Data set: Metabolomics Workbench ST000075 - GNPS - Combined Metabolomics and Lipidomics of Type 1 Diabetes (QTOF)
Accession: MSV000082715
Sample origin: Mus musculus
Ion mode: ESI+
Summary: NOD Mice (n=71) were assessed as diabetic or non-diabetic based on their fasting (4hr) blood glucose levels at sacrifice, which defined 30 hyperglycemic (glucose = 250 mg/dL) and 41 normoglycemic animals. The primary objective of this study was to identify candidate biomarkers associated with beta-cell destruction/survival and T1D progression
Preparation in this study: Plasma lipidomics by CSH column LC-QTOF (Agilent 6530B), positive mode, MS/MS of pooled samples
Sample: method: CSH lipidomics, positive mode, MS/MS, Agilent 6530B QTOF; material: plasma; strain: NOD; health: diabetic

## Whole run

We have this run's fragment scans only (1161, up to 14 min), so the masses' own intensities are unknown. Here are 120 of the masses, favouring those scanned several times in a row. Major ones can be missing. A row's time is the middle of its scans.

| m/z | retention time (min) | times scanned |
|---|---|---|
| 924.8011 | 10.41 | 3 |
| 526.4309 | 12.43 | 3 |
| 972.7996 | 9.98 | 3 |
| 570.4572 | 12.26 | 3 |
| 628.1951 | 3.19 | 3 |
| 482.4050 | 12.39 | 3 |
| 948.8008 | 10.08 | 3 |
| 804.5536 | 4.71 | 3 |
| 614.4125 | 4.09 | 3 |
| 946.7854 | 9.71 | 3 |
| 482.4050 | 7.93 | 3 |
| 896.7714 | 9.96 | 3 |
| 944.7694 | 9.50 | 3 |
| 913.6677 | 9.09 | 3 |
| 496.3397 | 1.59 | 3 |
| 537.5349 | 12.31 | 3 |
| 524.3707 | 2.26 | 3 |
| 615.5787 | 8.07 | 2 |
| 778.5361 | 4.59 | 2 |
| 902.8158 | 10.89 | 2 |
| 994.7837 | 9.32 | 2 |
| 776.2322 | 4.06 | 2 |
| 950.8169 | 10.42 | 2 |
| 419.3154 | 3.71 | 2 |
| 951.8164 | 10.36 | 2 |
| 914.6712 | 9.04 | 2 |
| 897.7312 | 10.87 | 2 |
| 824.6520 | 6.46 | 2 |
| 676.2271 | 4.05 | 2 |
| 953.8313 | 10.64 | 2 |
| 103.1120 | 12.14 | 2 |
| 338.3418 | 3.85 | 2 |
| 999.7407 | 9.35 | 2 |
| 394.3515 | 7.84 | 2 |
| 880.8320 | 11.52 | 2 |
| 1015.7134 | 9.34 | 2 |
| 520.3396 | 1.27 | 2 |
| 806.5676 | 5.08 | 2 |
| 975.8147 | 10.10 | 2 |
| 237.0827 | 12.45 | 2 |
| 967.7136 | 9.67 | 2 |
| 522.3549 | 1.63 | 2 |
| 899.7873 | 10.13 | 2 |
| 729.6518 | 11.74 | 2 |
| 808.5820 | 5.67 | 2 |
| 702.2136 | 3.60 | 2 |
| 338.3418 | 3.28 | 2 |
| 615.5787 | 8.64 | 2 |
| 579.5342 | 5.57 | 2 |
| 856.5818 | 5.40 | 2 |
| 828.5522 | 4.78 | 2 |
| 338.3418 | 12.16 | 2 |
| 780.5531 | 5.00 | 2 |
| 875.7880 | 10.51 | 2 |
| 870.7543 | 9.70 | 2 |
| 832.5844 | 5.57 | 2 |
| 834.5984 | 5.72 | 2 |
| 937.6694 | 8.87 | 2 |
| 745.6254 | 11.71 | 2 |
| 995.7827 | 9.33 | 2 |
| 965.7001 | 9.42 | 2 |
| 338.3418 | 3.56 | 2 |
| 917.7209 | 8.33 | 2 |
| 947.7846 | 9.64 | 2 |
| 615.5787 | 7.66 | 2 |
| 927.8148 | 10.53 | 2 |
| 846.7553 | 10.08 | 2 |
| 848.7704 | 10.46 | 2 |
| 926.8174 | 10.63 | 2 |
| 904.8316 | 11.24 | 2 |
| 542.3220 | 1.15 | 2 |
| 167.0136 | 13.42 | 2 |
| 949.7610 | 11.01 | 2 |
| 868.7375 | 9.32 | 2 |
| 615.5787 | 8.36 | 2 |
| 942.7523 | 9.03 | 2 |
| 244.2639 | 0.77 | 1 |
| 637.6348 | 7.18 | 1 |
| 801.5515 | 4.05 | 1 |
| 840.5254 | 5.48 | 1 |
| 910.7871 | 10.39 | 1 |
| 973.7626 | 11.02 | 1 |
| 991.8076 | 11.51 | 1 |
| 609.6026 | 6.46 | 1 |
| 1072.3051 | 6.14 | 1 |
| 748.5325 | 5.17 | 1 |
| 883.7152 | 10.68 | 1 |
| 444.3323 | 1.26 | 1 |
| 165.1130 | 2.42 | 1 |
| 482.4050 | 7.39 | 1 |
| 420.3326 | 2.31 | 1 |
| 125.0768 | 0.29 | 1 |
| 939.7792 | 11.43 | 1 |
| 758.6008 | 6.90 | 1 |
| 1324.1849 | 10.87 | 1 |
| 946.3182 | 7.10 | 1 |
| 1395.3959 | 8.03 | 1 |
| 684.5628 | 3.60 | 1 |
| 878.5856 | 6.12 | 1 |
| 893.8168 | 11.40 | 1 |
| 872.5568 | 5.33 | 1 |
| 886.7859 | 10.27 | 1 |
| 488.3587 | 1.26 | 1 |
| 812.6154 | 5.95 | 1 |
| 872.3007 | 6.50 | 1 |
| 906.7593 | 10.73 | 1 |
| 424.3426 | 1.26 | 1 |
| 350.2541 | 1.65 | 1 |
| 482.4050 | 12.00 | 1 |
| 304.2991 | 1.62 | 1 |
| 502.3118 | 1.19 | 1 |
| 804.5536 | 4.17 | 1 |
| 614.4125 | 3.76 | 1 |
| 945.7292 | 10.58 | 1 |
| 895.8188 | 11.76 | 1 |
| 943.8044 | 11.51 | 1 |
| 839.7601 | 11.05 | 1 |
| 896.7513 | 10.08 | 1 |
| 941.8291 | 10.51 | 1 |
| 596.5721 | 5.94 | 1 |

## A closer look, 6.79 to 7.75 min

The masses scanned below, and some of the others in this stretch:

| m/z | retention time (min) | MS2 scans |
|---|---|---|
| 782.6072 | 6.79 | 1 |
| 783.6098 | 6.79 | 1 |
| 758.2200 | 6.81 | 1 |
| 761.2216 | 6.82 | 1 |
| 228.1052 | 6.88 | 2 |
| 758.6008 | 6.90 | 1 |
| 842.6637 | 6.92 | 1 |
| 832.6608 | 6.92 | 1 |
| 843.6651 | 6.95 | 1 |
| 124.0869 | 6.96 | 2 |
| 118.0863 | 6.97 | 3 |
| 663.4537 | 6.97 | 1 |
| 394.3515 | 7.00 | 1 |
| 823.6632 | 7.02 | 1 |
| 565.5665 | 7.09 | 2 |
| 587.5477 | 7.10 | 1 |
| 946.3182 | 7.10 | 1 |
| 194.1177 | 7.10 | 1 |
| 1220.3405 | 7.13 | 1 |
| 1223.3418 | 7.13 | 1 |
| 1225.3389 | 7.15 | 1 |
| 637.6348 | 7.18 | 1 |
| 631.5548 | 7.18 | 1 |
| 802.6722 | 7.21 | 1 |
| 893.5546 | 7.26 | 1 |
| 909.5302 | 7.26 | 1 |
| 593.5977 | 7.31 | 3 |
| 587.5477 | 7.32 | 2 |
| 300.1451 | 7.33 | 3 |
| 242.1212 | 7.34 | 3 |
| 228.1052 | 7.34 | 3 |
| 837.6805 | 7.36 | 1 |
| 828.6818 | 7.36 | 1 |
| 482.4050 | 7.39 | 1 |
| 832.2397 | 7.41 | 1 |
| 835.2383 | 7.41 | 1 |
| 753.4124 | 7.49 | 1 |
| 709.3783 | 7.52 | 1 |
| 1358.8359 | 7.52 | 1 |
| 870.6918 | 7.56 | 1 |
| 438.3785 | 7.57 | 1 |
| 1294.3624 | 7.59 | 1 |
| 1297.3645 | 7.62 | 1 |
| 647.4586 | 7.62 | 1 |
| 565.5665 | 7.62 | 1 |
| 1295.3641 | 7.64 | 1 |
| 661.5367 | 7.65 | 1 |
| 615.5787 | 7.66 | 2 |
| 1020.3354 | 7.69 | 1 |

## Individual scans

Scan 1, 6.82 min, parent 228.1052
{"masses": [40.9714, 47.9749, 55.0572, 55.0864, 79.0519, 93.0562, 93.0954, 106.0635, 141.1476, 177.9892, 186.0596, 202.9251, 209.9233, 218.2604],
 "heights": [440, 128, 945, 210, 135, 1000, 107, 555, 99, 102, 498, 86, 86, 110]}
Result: Best ion formula, uncertain: C11H18NO2S+. The call may need more than this one scan. Some main peaks are unassigned, so the spectrum may be mixed.

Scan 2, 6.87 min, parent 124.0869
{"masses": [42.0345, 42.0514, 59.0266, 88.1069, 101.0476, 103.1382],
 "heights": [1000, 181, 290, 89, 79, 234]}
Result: Ion C6H10N3+, likely [M+H]+ of C6H9N3; structure open.
Annotated peaks: 42.0345 C2H4N+ loss of C4H6N2
Candidates for C6H9N3 [M+H]+, with the chance of each: benzene-1,3,5-triamine, Nc1cc(N)cc(N)c1 (44%) | benzene-1,2,4-triamine, Nc1ccc(N)c(N)c1 (7%) | 3,3'-Iminobispropanenitrile, N#CCCNCCC#N (6%) | 2-amino-4,6-dimethylpyrimidine, Cc1cc(C)nc(N)n1 (5%) | other (38%)

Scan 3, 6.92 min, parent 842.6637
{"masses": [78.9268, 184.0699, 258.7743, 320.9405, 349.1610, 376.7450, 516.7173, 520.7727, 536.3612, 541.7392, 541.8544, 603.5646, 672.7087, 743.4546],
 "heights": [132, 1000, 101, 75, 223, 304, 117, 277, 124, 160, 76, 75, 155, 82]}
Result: Best ion formula, uncertain: C48H93NO8P+.

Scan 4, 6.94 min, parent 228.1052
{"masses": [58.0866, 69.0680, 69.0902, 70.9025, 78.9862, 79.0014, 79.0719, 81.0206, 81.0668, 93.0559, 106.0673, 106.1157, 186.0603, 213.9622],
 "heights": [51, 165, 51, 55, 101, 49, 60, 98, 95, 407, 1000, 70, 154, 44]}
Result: Best ion formula, uncertain: C11H18NO2S+. The call may need more than this one scan.

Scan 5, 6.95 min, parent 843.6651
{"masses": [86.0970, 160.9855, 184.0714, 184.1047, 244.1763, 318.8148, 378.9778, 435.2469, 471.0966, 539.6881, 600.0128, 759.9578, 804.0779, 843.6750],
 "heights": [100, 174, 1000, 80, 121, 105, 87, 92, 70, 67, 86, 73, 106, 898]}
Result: Best ion formula, uncertain: C48H93NO8P+. What was isolated is the M+1 isotope of that ion.

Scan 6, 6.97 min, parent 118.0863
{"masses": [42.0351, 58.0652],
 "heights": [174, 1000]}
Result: The ion is C5H12NO2+.
Annotated peaks: 58.0652 C3H8N+ loss of C2H4O2

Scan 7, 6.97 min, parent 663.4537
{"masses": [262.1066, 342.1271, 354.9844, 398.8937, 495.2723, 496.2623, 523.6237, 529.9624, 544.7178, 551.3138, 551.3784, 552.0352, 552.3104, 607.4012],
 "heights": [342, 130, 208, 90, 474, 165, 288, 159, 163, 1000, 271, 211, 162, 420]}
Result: Best ion formula, uncertain: C42H64O4P+. The call may need more than this one scan. Some main peaks are unassigned, so the spectrum may be mixed.

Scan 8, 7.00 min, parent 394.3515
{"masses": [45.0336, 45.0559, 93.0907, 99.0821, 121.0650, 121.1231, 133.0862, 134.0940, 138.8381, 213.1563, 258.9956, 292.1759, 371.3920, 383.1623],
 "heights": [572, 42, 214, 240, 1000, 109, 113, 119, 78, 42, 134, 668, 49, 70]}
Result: Low-mass fragments fit 133.0862 C6H13O3+, 121.0650 C8H9O+, 45.0336 C2H5O+. No confident formula. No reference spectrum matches.

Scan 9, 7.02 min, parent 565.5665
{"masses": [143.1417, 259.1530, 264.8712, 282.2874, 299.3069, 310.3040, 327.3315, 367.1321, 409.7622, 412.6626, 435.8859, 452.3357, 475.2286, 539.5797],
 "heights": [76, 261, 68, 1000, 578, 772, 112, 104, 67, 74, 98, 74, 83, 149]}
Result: Best ion formula, uncertain: C36H73N2O2+. Some main peaks are unassigned, so the spectrum may be mixed.

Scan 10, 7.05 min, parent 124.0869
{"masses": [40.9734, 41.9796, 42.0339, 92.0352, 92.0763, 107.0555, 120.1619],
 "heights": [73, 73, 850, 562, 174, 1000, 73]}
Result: Ion C6H10N3+, likely [M+H]+ of C6H9N3; structure open. Some main peaks are unassigned, so the spectrum may be mixed.

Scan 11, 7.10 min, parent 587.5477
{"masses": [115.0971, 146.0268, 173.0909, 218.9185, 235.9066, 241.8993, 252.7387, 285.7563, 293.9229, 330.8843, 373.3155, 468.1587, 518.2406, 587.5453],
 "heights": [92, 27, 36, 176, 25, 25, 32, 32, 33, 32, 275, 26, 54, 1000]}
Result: Best ion formula, uncertain: C36H72N2NaO2+. Another ion of the same compound would help confirm this.

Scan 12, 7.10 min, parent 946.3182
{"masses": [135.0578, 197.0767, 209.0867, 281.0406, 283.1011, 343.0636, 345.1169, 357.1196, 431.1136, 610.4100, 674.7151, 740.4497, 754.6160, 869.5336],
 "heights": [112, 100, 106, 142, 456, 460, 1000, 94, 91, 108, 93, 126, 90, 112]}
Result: Best ion formula, uncertain: C41H56NO24+.
Annotated peaks: 283.1011 C10H19O9+ | 345.1169 C15H21O9+ | 431.1136 C25H19O7+

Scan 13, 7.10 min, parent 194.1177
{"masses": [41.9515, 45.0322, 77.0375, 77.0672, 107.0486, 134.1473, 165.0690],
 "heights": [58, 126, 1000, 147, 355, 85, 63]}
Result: Best ion formula, uncertain: C11H16NO2+.

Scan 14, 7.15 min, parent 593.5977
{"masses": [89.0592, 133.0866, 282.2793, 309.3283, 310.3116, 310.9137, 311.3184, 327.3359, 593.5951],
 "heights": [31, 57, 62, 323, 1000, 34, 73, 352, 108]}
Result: Tentatively CCCCCCCCCCCCCCCCCC(=O)NCCNC(=O)CCCCCCCCCCCCCCCCC or a related isomer (C38H76N2O2, [M+H]+). Likely class: Fatty Acyls.
Annotated peaks: 282.2793 C18H36NO+ | 310.3116 C20H40NO+ | 327.3359 C20H43N2O+ | 593.5951 precursor
Candidates for C38H76N2O2 [M+H]+, with the chance of each: CCCCCCCCCCCCCCCCCC(=O)NCCNC(=O)CCCCCCCCCCCCCCCCC (44%) | other (56%)

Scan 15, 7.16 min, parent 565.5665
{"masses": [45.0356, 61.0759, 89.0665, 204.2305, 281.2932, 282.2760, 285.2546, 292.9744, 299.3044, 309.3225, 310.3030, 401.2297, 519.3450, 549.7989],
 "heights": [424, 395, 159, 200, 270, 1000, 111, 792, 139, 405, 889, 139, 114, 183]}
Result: Best ion formula, uncertain: C36H73N2O2+. This scan alone may not settle the call. Some main peaks are unassigned, so the spectrum may be mixed.

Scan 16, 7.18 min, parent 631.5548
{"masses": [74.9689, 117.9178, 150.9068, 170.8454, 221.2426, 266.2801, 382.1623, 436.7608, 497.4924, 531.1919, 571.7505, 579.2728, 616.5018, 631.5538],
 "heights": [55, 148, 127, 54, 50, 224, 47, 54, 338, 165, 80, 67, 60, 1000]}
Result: Best ion formula, uncertain: C38H76KN2O2+. Another ion of the same compound would help confirm this.

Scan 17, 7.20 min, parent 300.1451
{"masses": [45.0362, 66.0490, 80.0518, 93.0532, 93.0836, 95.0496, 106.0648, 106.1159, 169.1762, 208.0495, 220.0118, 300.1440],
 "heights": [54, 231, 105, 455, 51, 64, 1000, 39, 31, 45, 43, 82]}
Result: Low-mass fragments fit 106.0648 C7H8N+, 95.0496 C6H7O+. No confident formula. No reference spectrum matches.

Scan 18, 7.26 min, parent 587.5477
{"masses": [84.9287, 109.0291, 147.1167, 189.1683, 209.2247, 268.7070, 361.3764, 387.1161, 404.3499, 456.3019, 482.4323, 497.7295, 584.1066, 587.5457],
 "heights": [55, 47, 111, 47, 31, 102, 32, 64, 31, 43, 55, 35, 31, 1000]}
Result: Best ion formula, uncertain: C36H72N2NaO2+. Another ion of the same compound would help confirm this.

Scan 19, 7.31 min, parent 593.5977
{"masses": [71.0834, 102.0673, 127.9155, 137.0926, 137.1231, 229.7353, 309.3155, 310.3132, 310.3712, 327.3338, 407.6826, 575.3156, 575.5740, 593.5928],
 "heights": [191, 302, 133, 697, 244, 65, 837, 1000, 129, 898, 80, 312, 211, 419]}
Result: Ion C38H77N2O2+, likely [M+H]+ of C38H76N2O2; structure open.

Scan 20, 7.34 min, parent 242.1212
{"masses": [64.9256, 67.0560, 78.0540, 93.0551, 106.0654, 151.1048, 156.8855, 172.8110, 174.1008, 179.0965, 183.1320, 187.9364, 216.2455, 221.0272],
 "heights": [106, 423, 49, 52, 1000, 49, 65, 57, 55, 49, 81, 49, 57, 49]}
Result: Low-mass fragments fit 106.0654 C7H8N+. No confident formula. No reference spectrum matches.

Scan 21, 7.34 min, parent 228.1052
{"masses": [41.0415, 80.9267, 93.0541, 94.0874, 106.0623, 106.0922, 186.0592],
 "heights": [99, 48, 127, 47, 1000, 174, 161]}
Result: Best ion formula, uncertain: C11H18NO2S+. The call may need more than this one scan. Some main peaks are unassigned, so the spectrum may be mixed.

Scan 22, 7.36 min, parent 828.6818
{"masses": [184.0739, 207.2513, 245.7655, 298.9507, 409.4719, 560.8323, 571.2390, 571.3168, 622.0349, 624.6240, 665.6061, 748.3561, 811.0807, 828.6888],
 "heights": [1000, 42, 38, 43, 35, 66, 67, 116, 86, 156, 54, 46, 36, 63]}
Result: ether phosphatidylcholine; PC O-40:2; C48H94NO7P; [M+H]+.
Annotated peaks: 184.0739 C5H15NO4P+ | 828.6888 precursor

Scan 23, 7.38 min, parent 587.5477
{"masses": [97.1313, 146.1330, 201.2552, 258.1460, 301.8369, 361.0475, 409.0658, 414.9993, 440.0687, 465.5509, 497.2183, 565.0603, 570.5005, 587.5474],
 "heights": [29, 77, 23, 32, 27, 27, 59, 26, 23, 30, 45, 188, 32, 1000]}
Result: Best ion formula, uncertain: C36H72N2NaO2+. Another ion of the same compound would help confirm this.

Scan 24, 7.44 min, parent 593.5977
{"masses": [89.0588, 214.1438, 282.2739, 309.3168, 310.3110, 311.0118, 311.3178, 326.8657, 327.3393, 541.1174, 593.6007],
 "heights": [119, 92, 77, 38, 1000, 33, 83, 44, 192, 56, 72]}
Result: Ion C38H77N2O2+, likely [M+H]+ of C38H76N2O2; structure open. Likely class: Fatty Acyls.
Annotated peaks: 310.3110 C20H40NO+ | 593.6007 precursor
Candidates for C38H76N2O2 [M+H]+, with the chance of each: CCCCCCCCCCCCCCCCCC(=O)NCCNC(=O)CCCCCCCCCCCCCCCCC (44%) | CC(C)CCCCCCCCCCCCCCC(=O)NCCNC(=O)CCCCCCCCCCCCCCC(C)C (9%) | other (47%)

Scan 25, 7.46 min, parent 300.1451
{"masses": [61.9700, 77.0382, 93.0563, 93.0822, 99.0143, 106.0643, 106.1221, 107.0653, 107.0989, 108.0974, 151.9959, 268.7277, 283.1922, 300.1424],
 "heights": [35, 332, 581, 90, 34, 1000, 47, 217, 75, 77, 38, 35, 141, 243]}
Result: Low-mass fragments fit 106.0643 C7H8N+, 77.0382 C6H5+. No confident formula. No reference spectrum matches.

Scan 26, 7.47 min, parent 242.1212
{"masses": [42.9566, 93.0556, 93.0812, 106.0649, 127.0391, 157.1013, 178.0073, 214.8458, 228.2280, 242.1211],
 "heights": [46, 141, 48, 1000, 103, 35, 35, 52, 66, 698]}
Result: Low-mass fragments fit 106.0649 C7H8N+. Ranked ion formulas (unconfirmed): C12H20NO2S+ 0.15. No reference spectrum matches.

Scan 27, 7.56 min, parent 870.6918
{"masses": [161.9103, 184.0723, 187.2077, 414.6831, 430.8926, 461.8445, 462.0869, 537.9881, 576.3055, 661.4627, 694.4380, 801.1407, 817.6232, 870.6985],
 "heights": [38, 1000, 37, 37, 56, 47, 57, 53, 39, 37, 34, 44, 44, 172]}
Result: Fragments are those of a phosphatidylcholine. Mass fits PC 42:2, C50H96NO8P, as [M+H]+.
Annotated peaks: 184.0723 C5H15NO4P+ | 870.6985 precursor

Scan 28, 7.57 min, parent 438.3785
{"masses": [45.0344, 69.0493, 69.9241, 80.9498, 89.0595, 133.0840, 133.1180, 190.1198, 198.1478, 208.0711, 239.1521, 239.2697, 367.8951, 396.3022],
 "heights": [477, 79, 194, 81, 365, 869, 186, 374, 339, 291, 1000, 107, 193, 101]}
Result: Best ion formula, uncertain: C23H52NO6+.

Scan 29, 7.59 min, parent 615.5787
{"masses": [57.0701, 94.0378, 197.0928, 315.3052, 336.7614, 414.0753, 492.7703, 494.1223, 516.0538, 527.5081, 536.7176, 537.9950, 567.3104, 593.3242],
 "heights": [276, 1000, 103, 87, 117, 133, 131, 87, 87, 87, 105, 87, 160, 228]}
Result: Best ion formula, uncertain: C38H76N2NaO2+. Another ion of the same compound would help confirm this.

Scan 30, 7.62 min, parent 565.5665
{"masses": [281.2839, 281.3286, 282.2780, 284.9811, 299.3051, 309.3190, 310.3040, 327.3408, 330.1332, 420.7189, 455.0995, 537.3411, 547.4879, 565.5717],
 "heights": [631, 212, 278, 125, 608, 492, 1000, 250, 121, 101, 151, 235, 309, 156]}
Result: Best ion formula, uncertain: C36H73N2O2+. Some main peaks are unassigned, so the spectrum may be mixed.

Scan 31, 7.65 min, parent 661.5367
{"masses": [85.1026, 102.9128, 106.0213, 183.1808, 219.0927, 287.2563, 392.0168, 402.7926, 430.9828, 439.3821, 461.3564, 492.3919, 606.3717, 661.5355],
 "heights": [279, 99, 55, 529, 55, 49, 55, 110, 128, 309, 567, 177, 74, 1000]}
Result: Best ion formula, uncertain: C39H74NaO6+.

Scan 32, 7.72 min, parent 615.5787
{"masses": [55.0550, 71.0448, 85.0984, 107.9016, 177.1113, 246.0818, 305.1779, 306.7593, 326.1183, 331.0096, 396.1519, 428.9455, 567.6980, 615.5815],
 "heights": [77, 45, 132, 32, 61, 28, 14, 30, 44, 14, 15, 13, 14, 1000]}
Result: Best ion formula, uncertain: C38H76N2NaO2+. Another ion of the same compound would help confirm this.

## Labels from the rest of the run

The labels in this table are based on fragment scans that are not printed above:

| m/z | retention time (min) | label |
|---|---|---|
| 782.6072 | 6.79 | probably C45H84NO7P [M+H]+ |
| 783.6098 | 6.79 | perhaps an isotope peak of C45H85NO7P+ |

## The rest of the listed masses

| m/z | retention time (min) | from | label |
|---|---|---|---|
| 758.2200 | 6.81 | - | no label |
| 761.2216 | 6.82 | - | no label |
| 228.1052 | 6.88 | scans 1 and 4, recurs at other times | tentatively C11H18NO2S+ (the spectrum may be mixed) (perhaps background, or a peak's tail) |
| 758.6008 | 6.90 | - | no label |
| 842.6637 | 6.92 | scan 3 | tentatively C48H93NO8P+ |
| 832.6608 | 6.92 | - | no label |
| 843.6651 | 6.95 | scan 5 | perhaps an isotope peak of C48H93NO8P+ |
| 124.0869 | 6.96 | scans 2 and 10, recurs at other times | probably C6H9N3 [M+H]+ (perhaps background, or a peak's tail) |
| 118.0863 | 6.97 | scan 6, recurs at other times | C5H12NO2+ (perhaps background, or a peak's tail) |
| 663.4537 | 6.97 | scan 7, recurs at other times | tentatively C42H64O4P+ (the spectrum may be mixed) (perhaps background, or a peak's tail) |
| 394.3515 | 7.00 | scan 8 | no label |
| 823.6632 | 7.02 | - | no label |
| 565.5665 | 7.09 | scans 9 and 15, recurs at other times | tentatively C36H73N2O2+ (the spectrum may be mixed) (perhaps background, or a peak's tail) |
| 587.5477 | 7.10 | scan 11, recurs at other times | tentatively C36H72N2NaO2+ (perhaps background, or a peak's tail) |
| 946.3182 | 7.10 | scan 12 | tentatively C41H56NO24+ |
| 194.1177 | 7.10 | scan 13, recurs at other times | tentatively C11H16NO2+ (perhaps background, or a peak's tail) |
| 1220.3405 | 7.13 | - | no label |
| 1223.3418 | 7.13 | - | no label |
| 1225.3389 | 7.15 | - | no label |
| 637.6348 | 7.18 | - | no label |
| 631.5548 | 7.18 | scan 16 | tentatively C38H76KN2O2+ |
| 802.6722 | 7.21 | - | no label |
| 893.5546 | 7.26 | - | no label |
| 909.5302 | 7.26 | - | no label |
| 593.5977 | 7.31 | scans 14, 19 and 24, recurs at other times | tentatively CCCCCCCCCCCCCCCCCC(=O)NCCNC(=O)CCCCCCCCCCCCCCCCC or an isomer, C38H76N2O2 [M+H]+, usually a lab contaminant (perhaps background, or a peak's tail) |
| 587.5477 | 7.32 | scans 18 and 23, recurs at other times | tentatively C36H72N2NaO2+ (perhaps background, or a peak's tail) |
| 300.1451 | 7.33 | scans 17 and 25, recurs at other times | no label (perhaps background, or a peak's tail) |
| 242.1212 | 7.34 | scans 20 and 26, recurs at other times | no label (perhaps background, or a peak's tail) |
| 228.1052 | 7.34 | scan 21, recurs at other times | tentatively C11H18NO2S+ (the spectrum may be mixed) (perhaps background, or a peak's tail) |
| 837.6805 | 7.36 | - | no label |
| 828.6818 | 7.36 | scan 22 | PC O-40:2, C48H94NO7P [M+H]+ |
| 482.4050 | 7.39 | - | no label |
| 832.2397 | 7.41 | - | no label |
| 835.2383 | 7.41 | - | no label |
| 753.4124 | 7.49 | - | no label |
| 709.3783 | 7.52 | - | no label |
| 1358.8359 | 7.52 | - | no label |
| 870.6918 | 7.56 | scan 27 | PC 42:2, C50H96NO8P [M+H]+ |
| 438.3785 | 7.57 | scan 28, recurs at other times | tentatively C23H52NO6+ (perhaps background, or a peak's tail) |
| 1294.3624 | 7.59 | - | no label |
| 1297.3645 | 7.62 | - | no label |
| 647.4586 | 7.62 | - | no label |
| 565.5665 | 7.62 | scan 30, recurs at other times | tentatively C36H73N2O2+ (the spectrum may be mixed) (perhaps background, or a peak's tail) |
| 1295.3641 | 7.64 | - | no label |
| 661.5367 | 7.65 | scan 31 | tentatively C39H74NaO6+ |
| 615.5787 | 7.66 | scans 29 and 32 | tentatively C38H76N2NaO2+ |
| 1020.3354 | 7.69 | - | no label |